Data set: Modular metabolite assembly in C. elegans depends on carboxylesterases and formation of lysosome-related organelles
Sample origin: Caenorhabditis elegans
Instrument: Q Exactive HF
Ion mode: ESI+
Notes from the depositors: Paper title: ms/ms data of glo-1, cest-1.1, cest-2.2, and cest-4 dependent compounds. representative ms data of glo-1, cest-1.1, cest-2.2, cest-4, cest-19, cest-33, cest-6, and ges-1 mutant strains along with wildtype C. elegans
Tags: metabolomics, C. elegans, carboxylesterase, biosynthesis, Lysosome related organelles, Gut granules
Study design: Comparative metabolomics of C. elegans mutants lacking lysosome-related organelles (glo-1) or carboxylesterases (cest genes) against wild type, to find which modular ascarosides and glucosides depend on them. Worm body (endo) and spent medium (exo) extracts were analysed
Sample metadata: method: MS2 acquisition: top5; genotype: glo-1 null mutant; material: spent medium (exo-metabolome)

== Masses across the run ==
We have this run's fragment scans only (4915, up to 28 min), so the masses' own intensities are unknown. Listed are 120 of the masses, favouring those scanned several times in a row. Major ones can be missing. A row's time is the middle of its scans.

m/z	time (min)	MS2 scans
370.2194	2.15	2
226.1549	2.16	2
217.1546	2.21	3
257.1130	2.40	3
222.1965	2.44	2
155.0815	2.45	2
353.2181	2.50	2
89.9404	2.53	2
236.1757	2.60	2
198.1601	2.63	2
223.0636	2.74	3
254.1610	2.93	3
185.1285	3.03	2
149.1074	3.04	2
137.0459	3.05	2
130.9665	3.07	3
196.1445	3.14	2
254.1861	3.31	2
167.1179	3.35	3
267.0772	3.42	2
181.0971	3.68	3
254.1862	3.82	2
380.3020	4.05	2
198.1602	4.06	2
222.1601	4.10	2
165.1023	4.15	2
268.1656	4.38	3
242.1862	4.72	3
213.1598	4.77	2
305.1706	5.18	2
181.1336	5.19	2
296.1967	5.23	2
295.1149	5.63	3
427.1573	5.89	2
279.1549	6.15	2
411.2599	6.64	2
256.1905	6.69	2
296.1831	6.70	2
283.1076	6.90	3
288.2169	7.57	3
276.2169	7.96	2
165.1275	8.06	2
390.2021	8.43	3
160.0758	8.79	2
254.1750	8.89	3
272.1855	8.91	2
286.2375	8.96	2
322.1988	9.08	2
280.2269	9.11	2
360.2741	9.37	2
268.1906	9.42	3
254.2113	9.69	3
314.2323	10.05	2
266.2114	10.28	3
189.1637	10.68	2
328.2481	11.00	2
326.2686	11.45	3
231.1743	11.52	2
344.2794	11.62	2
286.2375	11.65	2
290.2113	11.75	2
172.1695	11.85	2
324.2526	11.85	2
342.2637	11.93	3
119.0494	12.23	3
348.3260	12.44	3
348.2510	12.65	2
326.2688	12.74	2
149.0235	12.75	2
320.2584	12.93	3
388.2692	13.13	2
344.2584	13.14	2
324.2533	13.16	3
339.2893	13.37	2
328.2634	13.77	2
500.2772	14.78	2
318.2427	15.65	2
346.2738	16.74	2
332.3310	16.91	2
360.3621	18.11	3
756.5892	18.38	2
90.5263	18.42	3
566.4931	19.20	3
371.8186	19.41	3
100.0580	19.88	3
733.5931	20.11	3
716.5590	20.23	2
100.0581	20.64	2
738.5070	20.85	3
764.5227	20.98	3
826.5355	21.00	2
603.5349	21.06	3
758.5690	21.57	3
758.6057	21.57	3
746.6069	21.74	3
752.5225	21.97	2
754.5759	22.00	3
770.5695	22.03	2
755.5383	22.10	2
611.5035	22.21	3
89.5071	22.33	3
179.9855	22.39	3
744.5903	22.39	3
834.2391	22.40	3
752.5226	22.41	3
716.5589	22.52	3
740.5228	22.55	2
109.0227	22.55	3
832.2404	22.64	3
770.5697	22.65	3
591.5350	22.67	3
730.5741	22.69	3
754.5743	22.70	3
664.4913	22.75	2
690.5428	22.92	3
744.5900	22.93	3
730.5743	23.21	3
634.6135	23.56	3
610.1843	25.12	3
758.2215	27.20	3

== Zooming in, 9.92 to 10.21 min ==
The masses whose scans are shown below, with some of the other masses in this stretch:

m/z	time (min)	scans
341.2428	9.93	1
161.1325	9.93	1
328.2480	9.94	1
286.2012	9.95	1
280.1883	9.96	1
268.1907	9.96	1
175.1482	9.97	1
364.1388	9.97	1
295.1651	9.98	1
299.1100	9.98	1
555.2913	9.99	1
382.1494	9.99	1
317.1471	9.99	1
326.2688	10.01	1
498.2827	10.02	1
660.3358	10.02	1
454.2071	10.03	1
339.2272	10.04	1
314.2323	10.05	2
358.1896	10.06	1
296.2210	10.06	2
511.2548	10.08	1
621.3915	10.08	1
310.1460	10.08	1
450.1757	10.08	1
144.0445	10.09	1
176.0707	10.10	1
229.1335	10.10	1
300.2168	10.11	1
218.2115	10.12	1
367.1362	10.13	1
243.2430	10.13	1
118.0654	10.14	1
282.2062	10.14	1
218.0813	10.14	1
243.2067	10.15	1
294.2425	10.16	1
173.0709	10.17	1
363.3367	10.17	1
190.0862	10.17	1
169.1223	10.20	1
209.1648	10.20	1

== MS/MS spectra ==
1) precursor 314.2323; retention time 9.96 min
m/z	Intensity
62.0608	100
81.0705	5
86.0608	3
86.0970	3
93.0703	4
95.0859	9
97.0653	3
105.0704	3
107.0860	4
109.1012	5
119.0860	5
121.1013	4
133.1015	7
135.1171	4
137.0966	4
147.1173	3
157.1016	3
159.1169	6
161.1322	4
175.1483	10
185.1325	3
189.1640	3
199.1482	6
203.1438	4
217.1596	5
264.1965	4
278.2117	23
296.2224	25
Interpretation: Ion formula C17H32NO4+; adduct and structure open.
Peak formulas, by exact mass:
m/z 296.2224 C17H30NO3+ (H2O lost)
m/z 278.2117 C17H28NO2+ (2 H2O lost)
m/z 217.1596 C15H21O+
m/z 199.1482 C15H19+
m/z 159.1169 C12H15+
m/z 137.0966 C9H13O+ (C8H19NO3 lost)
m/z 133.1015 C10H13+
m/z 119.0860 C9H11+
m/z 109.1012 C8H13+
m/z 107.0860 C8H11+
m/z 95.0859 C7H11+
m/z 93.0703 C7H9+
m/z 81.0705 C6H9+
m/z 62.0608 C2H8NO+

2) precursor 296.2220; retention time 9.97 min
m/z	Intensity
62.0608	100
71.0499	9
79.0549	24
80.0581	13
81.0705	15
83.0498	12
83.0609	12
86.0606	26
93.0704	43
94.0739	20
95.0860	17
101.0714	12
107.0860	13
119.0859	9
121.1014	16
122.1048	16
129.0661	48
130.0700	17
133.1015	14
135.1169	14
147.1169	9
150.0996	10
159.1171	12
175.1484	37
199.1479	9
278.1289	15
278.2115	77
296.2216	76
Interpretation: Ion formula C17H30NO3+; adduct and structure open.
Peak formulas, by exact mass:
m/z 296.2216 C17H30NO3+ (precursor)
m/z 175.1484 C13H19+ (C4H11NO3 lost)
m/z 159.1171 C12H15+
m/z 147.1169 C11H15+ (C6H15NO3 lost)
m/z 135.1169 C10H15+ (C7H15NO3 lost)
m/z 133.1015 C10H13+ (C7H17NO3 lost)
m/z 121.1014 C9H13+ (C8H17NO3 lost)
m/z 119.0859 C9H11+ (C8H19NO3 lost)
m/z 107.0860 C8H11+ (C9H19NO3 lost)
m/z 95.0860 C7H11+
m/z 93.0704 C7H9+
m/z 86.0606 C4H8NO+
m/z 83.0498 C5H7O+
m/z 81.0705 C6H9+
m/z 79.0549 C6H7+
m/z 71.0499 C4H7O+
m/z 62.0608 C2H8NO+

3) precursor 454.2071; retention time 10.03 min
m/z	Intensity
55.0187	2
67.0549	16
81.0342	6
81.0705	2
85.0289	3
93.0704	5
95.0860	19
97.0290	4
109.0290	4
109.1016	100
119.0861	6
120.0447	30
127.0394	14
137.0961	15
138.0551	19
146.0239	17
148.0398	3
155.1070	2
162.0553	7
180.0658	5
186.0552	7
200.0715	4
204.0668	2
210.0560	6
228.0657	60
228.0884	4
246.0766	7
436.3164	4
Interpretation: Ion formula probably C22H32NO9+.
Peak formulas, by exact mass:
m/z 246.0766 C13H12NO4+
m/z 228.0657 C13H10NO3+
m/z 210.0560 C13H8NO2+
m/z 200.0715 C12H10NO2+
m/z 186.0552 C11H8NO2+
m/z 180.0658 C9H10NO3+
m/z 162.0553 C9H8NO2+
m/z 137.0961 C9H13O+
m/z 127.0394 C6H7O3+
m/z 119.0861 C9H11+
m/z 109.1016 C8H13+
m/z 109.0290 C6H5O2+
m/z 97.0290 C5H5O2+
m/z 95.0860 C7H11+
m/z 93.0704 C7H9+
m/z 81.0342 C5H5O+
m/z 67.0549 C5H7+

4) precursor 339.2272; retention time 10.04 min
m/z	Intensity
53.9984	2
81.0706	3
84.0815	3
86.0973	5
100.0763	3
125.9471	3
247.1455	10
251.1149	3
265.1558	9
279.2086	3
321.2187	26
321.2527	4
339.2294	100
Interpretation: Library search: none. Tentative formulas, best first: C18H31N2O4+ 0.88. If right, neutral C18H30N2O4, [M+H]+. Under C18H31N2O4+: fragment formulas: 321.2187 C18H29N2O3+, 279.2086 C16H27N2O2+, 265.1558 C14H21N2O3+, 100.0763 C5H10NO+, 86.0973 C5H12N+, 84.0815 C5H10N+, 81.0706 C6H9+, 53.9984 C2NO+. Mass differences fit H2O to 321.2187.

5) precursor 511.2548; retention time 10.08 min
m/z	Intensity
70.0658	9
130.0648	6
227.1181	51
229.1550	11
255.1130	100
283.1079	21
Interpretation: C27H35N4O6+; most likely C27H34N4O6 as [M+H]+. No structure assigned.
Peak formulas, by exact mass:
m/z 283.1079 C16H15N2O3+
m/z 255.1130 C15H15N2O2+
m/z 229.1550 C11H21N2O3+
m/z 227.1181 C14H15N2O+
m/z 130.0648 C9H8N+
m/z 70.0658 C4H8N+

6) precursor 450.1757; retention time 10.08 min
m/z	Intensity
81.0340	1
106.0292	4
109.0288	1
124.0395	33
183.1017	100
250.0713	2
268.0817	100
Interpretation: Ion formula probably C22H28NO9+.
Peak formulas, by exact mass:
m/z 183.1017 C10H15O3+
m/z 124.0395 C6H6NO2+
m/z 106.0292 C6H4NO+

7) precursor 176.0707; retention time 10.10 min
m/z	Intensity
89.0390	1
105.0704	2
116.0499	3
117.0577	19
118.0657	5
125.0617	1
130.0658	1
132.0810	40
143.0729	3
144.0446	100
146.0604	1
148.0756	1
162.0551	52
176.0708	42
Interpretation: C10H10NO2+; most likely C10H9NO2 as [M+H]+. No structure assigned. Class: Indoles and derivatives.
Peak formulas, by exact mass:
m/z 176.0708 C10H10NO2+ (precursor)
m/z 162.0551 C9H8NO2+ (CH2 lost)
m/z 144.0446 C9H6NO+ (CH4O lost)
m/z 132.0810 C9H10N+ (CO2 lost)
m/z 118.0657 C8H8N+ (C2H2O2 lost)
m/z 117.0577 C8H7N+•

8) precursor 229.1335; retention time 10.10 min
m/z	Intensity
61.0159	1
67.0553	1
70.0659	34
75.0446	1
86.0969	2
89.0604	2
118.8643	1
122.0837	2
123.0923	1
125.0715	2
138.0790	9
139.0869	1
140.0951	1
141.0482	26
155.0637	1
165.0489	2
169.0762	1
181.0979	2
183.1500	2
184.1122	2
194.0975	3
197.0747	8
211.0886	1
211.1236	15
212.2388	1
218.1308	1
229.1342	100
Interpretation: C14H17N2O+; most likely C14H16N2O as [M+H]+. No structure assigned.
Peak formulas, by exact mass:
m/z 229.1342 C14H17N2O+ (precursor)
m/z 211.1236 C14H15N2+ (H2O lost)
m/z 194.0975 C14H12N+ (H2O + NH3 lost)
m/z 184.1122 C13H14N+ (CH3NO lost)
m/z 138.0790 C7H10N2O+•
m/z 125.0715 C6H9N2O+ (C8H8 lost)
m/z 86.0969 C5H12N+ (C9H5NO lost)
m/z 70.0659 C4H8N+ (C10H9NO lost)

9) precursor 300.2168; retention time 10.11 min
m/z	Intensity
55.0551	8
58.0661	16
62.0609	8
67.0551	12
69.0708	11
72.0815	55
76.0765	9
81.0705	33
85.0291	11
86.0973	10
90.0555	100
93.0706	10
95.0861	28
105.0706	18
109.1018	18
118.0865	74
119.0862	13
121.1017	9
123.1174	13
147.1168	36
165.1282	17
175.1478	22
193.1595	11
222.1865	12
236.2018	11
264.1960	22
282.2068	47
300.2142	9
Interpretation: C16H30NO4+; most likely C16H29NO4 as [M+H]+. No structure assigned.
Peak formulas, by exact mass:
m/z 282.2068 C16H28NO3+ (H2O lost)
m/z 264.1960 C16H26NO2+ (2 H2O lost)
m/z 236.2018 C15H26NO+ (CH2O2 + H2O lost)
m/z 222.1865 C14H24NO+ (C2H6O3 lost)
m/z 193.1595 C13H21O+ (C3H9NO3 lost)
m/z 165.1282 C11H17O+ (C5H13NO3 lost)
m/z 147.1168 C11H15+
m/z 123.1174 C9H15+ (C7H15NO4 lost)
m/z 121.1017 C9H13+ (C7H17NO4 lost)
m/z 119.0862 C9H11+
m/z 118.0865 C5H12NO2+ (C11H18O2 lost)
m/z 109.1018 C8H13+ (C8H17NO4 lost)
m/z 105.0706 C8H9+
m/z 95.0861 C7H11+
m/z 93.0706 C7H9+
m/z 90.0555 C3H8NO2+
m/z 86.0973 C5H12N+
m/z 85.0291 C4H5O2+
m/z 81.0705 C6H9+
m/z 76.0765 C3H10NO+
m/z 72.0815 C4H10N+
m/z 69.0708 C5H9+
m/z 67.0551 C5H7+
m/z 62.0609 C2H8NO+
m/z 58.0661 C3H8N+
m/z 55.0551 C4H7+

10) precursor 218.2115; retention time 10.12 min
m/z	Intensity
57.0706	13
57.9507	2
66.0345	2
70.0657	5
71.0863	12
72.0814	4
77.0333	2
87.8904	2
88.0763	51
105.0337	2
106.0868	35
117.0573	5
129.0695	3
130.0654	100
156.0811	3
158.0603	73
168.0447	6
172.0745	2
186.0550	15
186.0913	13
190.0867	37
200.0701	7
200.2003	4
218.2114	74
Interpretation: Ion formula C12H28NO2+; adduct and structure open. Some main peaks are unassigned, so the spectrum may be mixed.

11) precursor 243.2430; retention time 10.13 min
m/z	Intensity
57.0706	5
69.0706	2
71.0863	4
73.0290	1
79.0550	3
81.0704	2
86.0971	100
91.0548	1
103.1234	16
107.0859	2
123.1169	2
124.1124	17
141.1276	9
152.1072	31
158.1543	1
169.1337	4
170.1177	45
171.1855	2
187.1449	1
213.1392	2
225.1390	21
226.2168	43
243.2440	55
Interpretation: C14H31N2O+; most likely C14H30N2O as [M+H]+. No structure assigned. Class: Fatty Acyls.
Peak formulas, by exact mass:
m/z 243.2440 C14H31N2O+ (precursor)
m/z 226.2168 C14H28NO+ (NH3 lost)
m/z 141.1276 C9H17O+ (C5H14N2 lost)
m/z 124.1124 C8H14N+
m/z 103.1234 C5H15N2+ (C9H16O lost)
m/z 86.0971 C5H12N+ (C9H19NO lost)
m/z 57.0706 C4H9+ (C10H22N2O lost)

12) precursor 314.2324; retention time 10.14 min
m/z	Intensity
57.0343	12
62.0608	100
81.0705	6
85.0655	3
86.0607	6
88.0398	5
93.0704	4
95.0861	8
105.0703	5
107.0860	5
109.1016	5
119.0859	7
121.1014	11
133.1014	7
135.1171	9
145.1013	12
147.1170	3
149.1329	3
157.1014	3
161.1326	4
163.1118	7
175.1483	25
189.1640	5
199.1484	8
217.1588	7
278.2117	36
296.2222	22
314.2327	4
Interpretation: Ion formula C17H32NO4+; adduct and structure open.
Peak formulas, by exact mass:
m/z 314.2327 C17H32NO4+ (precursor)
m/z 278.2117 C17H28NO2+ (2 H2O lost)
m/z 217.1588 C15H21O+
m/z 199.1484 C15H19+
m/z 189.1640 C14H21+
m/z 163.1118 C11H15O+
m/z 161.1326 C12H17+
m/z 145.1013 C11H13+
m/z 135.1171 C10H15+ (C7H17NO4 lost)
m/z 133.1014 C10H13+
m/z 121.1014 C9H13+ (C8H19NO4 lost)
m/z 119.0859 C9H11+
m/z 109.1016 C8H13+
m/z 107.0860 C8H11+
m/z 105.0703 C8H9+
m/z 95.0861 C7H11+
m/z 93.0704 C7H9+
m/z 88.0398 C3H6NO2+
m/z 86.0607 C4H8NO+
m/z 81.0705 C6H9+
m/z 62.0608 C2H8NO+
m/z 57.0343 C3H5O+

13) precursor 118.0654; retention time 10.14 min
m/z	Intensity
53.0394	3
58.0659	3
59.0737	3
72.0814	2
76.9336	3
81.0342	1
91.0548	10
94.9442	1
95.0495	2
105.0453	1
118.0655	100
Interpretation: Ion formula C8H8N+; adduct and structure open.

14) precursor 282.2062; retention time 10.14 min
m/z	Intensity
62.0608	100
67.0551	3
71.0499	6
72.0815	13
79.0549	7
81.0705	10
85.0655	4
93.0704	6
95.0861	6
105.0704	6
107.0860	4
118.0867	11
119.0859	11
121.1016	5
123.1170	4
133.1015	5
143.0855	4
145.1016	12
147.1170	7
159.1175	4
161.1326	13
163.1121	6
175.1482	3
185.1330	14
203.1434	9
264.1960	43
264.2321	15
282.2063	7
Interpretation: Appears at about the same time as scan 9, and the two masses fit one molecule, C16H29NO4, as [M+H]+ there and [M+H-H2O]+ here. Without that clue: A weak lead: NAE 14:3;O, C16H27NO3, [M+H]+.
Peak formulas, by exact mass:
m/z 282.2063 C16H28NO3+ (precursor)
m/z 264.1960 C16H26NO2+ (H2O lost)
m/z 203.1434 C14H19O+
m/z 185.1330 C14H17+
m/z 163.1121 C11H15O+ (C5H13NO2 lost)
m/z 161.1326 C12H17+ (C4H11NO3 lost)
m/z 147.1170 C11H15+ (C5H13NO3 lost)
m/z 145.1016 C11H13+
m/z 133.1015 C10H13+ (C6H15NO3 lost)
m/z 121.1016 C9H13+ (C7H15NO3 lost)
m/z 119.0859 C9H11+ (C7H17NO3 lost)
m/z 118.0867 C5H12NO2+ (C11H16O lost)
m/z 105.0704 C8H9+ (C8H19NO3 lost)
m/z 95.0861 C7H11+ (C9H17NO3 lost)
m/z 93.0704 C7H9+ (C9H19NO3 lost)
m/z 81.0705 C6H9+
m/z 79.0549 C6H7+
m/z 72.0815 C4H10N+
m/z 71.0499 C4H7O+
m/z 62.0608 C2H8NO+

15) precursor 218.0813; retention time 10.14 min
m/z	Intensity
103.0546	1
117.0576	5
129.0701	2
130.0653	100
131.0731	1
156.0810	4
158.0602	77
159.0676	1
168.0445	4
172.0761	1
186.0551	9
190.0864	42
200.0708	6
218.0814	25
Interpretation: C12H12NO3+; most likely C12H11NO3 as [M+H]+. No structure assigned. Class: Indoles and derivatives.
Peak formulas, by exact mass:
m/z 218.0814 C12H12NO3+ (precursor)
m/z 200.0708 C12H10NO2+ (H2O lost)
m/z 190.0864 C11H12NO2+ (CO lost)
m/z 186.0551 C11H8NO2+ (CH4O lost)
m/z 168.0445 C11H6NO+
m/z 158.0602 C10H8NO+ (C2H4O2 lost)
m/z 130.0653 C9H8N+ (C3H4O3 lost)
Structure candidates for C12H11NO3 [M+H]+, most likely first:
0.45 methyl 3-(1H-indol-3-yl)-2-oxopropanoate, COC(=O)C(=O)Cc1c[nH]c2ccccc12
0.10 methyl (E)-3-hydroxy-2-(1H-indol-3-yl)prop-2-enoate, COC(=O)C(=CO)c1c[nH]c2ccccc12
0.04 methyl 2-(2-formyl-1H-indol-3-yl)acetate, COC(=O)Cc1c(C=O)[nH]c2ccccc12
0.41 not listed

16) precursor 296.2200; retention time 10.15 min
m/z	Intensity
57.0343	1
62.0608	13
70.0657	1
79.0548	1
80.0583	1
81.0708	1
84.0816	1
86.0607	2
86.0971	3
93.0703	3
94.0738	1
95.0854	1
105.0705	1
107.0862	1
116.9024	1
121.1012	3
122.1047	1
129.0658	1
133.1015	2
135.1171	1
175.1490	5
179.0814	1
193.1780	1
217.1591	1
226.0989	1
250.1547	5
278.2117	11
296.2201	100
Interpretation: Ion formula probably C15H31NNaO3+. This ion alone may not settle the call.
Peak formulas, by exact mass:
m/z 296.2201 C15H31NNaO3+ (precursor)
m/z 175.1490 C13H19+
m/z 135.1171 C10H15+
m/z 133.1015 C10H13+
m/z 121.1012 C9H13+
m/z 107.0862 C8H11+
m/z 105.0705 C8H9+
m/z 95.0854 C7H11+
m/z 93.0703 C7H9+
m/z 86.0971 C5H12N+
m/z 86.0607 C4H8NO+
m/z 84.0816 C5H10N+
m/z 81.0708 C6H9+
m/z 79.0548 C6H7+
m/z 70.0657 C4H8N+
m/z 62.0608 C2H8NO+
m/z 57.0343 C3H5O+

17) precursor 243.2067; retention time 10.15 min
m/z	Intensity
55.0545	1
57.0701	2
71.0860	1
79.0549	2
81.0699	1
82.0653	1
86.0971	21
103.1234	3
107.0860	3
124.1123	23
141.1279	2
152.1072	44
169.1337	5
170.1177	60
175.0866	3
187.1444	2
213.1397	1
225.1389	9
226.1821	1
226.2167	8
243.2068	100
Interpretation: Ion formula probably C13H27N2O2+. This ion alone may not settle the call.
Peak formulas, by exact mass:
m/z 243.2068 C13H27N2O2+ (precursor)
m/z 170.1177 C9H16NO2+ (C4H11N lost)
m/z 169.1337 C9H17N2O+ (C4H10O lost)
m/z 124.1123 C8H14N+ (C5H13NO2 lost)
m/z 107.0860 C8H11+
m/z 103.1234 C5H15N2+ (C8H12O2 lost)
m/z 86.0971 C5H12N+ (C8H15NO2 lost)

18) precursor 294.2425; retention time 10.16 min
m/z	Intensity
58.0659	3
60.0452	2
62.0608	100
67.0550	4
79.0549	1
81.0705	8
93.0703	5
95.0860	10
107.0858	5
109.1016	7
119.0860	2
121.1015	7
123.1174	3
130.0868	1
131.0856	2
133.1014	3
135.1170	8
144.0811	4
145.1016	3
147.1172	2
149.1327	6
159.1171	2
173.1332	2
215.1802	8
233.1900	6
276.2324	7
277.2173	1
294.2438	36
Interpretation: NAE 16:3, C18H31NO2, [M+H]+; N-acylethanolamine by its class-specific fragments.
Peak formulas, by exact mass:
m/z 294.2438 C18H32NO2+ (precursor)
m/z 276.2324 C18H30NO+ (H2O lost)
m/z 215.1802 C16H23+
m/z 149.1327 C11H17+ (C7H15NO2 lost)
m/z 135.1170 C10H15+ (C8H17NO2 lost)
m/z 121.1015 C9H13+ (C9H19NO2 lost)
m/z 109.1016 C8H13+ (C10H19NO2 lost)
m/z 107.0858 C8H11+ (C10H21NO2 lost)
m/z 95.0860 C7H11+ (C11H21NO2 lost)
m/z 93.0703 C7H9+
m/z 81.0705 C6H9+
m/z 67.0550 C5H7+
m/z 62.0608 C2H8NO+

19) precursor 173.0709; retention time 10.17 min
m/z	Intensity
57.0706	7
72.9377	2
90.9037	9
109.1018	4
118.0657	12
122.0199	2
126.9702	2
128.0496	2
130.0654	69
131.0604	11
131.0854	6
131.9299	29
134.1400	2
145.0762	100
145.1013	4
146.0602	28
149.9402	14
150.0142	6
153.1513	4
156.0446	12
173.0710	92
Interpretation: Ion formula C10H9N2O+; adduct and structure open.
Peak formulas, by exact mass:
m/z 173.0710 C10H9N2O+ (precursor)
m/z 156.0446 C10H6NO+ (NH3 lost)
m/z 146.0602 C9H8NO+ (HCN lost)
m/z 145.0762 C9H9N2+ (CO lost)
m/z 131.0604 C8H7N2+ (C2H2O lost)
m/z 130.0654 C9H8N+ (HNCO lost)
m/z 118.0657 C8H8N+ (C2HNO lost)

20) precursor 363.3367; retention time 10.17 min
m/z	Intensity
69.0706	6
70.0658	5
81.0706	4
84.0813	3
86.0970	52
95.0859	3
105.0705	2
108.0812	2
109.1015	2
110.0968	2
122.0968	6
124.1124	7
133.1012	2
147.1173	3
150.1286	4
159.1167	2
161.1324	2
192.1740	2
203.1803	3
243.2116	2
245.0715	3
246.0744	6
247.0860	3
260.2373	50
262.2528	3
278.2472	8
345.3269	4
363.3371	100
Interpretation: Ion formula C23H43N2O+; adduct and structure open.
Peak formulas, by exact mass:
m/z 363.3371 C23H43N2O+ (precursor)
m/z 345.3269 C23H41N2+ (H2O lost)
m/z 203.1803 C15H23+ (C8H20N2O lost)
m/z 150.1286 C10H16N+
m/z 147.1173 C11H15+
m/z 124.1124 C8H14N+
m/z 122.0968 C8H12N+
m/z 109.1015 C8H13+
m/z 95.0859 C7H11+
m/z 86.0970 C5H12N+
m/z 84.0813 C5H10N+
m/z 81.0706 C6H9+
m/z 70.0658 C4H8N+
m/z 69.0706 C5H9+

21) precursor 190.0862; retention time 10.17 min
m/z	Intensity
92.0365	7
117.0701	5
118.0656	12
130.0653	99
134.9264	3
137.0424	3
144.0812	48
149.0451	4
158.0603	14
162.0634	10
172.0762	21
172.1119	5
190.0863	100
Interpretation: Ion formula C11H12NO2+; adduct and structure open. Class: Indoles and derivatives. May be an in-source fragment.
Peak formulas, by exact mass:
m/z 190.0863 C11H12NO2+ (precursor)
m/z 172.0762 C11H10NO+ (H2O lost)
m/z 158.0603 C10H8NO+ (CH4O lost)
m/z 144.0812 C10H10N+ (CH2O2 lost)
m/z 130.0653 C9H8N+ (C2H4O2 lost)
m/z 118.0656 C8H8N+ (C3H4O2 lost)
m/z 117.0701 C9H9+ (C2H3NO2 lost)

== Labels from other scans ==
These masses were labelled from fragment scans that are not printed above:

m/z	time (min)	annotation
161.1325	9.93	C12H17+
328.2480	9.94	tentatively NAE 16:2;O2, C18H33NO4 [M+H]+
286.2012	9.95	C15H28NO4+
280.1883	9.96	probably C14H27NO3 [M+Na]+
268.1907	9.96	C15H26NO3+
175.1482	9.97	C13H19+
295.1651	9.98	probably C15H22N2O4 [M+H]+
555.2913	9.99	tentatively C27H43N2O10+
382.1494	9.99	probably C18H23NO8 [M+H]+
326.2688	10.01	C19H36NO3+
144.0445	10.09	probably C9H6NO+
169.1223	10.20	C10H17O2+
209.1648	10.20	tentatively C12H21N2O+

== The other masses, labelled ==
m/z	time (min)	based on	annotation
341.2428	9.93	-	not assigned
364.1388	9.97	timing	probably [M+H-H2O]+ of the molecule that gives 382.1494 (C18H23NO8)
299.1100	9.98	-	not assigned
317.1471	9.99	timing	probably [M+Na]+ of the molecule that gives 295.1651 (C15H22N2O4)
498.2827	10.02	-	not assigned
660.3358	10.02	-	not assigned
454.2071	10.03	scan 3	tentatively C22H32NO9+
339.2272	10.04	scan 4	not assigned
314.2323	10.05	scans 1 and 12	C17H32NO4+
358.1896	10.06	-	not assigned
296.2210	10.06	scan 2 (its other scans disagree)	C17H30NO3+
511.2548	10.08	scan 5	probably C27H34N4O6 [M+H]+
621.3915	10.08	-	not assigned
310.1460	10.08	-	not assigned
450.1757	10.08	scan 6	tentatively C22H28NO9+
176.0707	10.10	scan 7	probably C10H9NO2 [M+H]+
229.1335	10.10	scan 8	probably C14H16N2O [M+H]+
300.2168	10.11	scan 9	probably C16H29NO4 [M+H]+
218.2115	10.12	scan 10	probably C12H28NO2+ (the spectrum may be mixed)
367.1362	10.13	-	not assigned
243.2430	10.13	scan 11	probably C14H30N2O [M+H]+
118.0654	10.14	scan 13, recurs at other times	probably C8H8N+ (perhaps background, or a peak's tail)
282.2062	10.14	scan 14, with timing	tentatively NAE 14:3;O, C16H27NO3 [M+H]+, though it may just be [M+H-H2O]+ of the molecule that gives 300.2168 (C16H29NO4)
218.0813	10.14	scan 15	probably C12H11NO3 [M+H]+
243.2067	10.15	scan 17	tentatively C13H27N2O2+
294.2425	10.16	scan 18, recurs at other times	NAE 16:3, C18H31NO2 [M+H]+ (perhaps background, or a peak's tail)
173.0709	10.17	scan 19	C10H9N2O+
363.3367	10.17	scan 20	C23H43N2O+
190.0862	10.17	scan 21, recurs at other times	C11H12NO2+ (perhaps background, or a peak's tail)

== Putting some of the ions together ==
- At 9.98 min, 2 masses probably come from one molecule, C15H22N2O4: 295.1651 [M+H]+ and 317.1471 [M+Na]+.
- At 9.99 min, 2 masses probably come from one molecule, C18H23NO8: 382.1494 [M+H]+ and 364.1388 [M+H-H2O]+.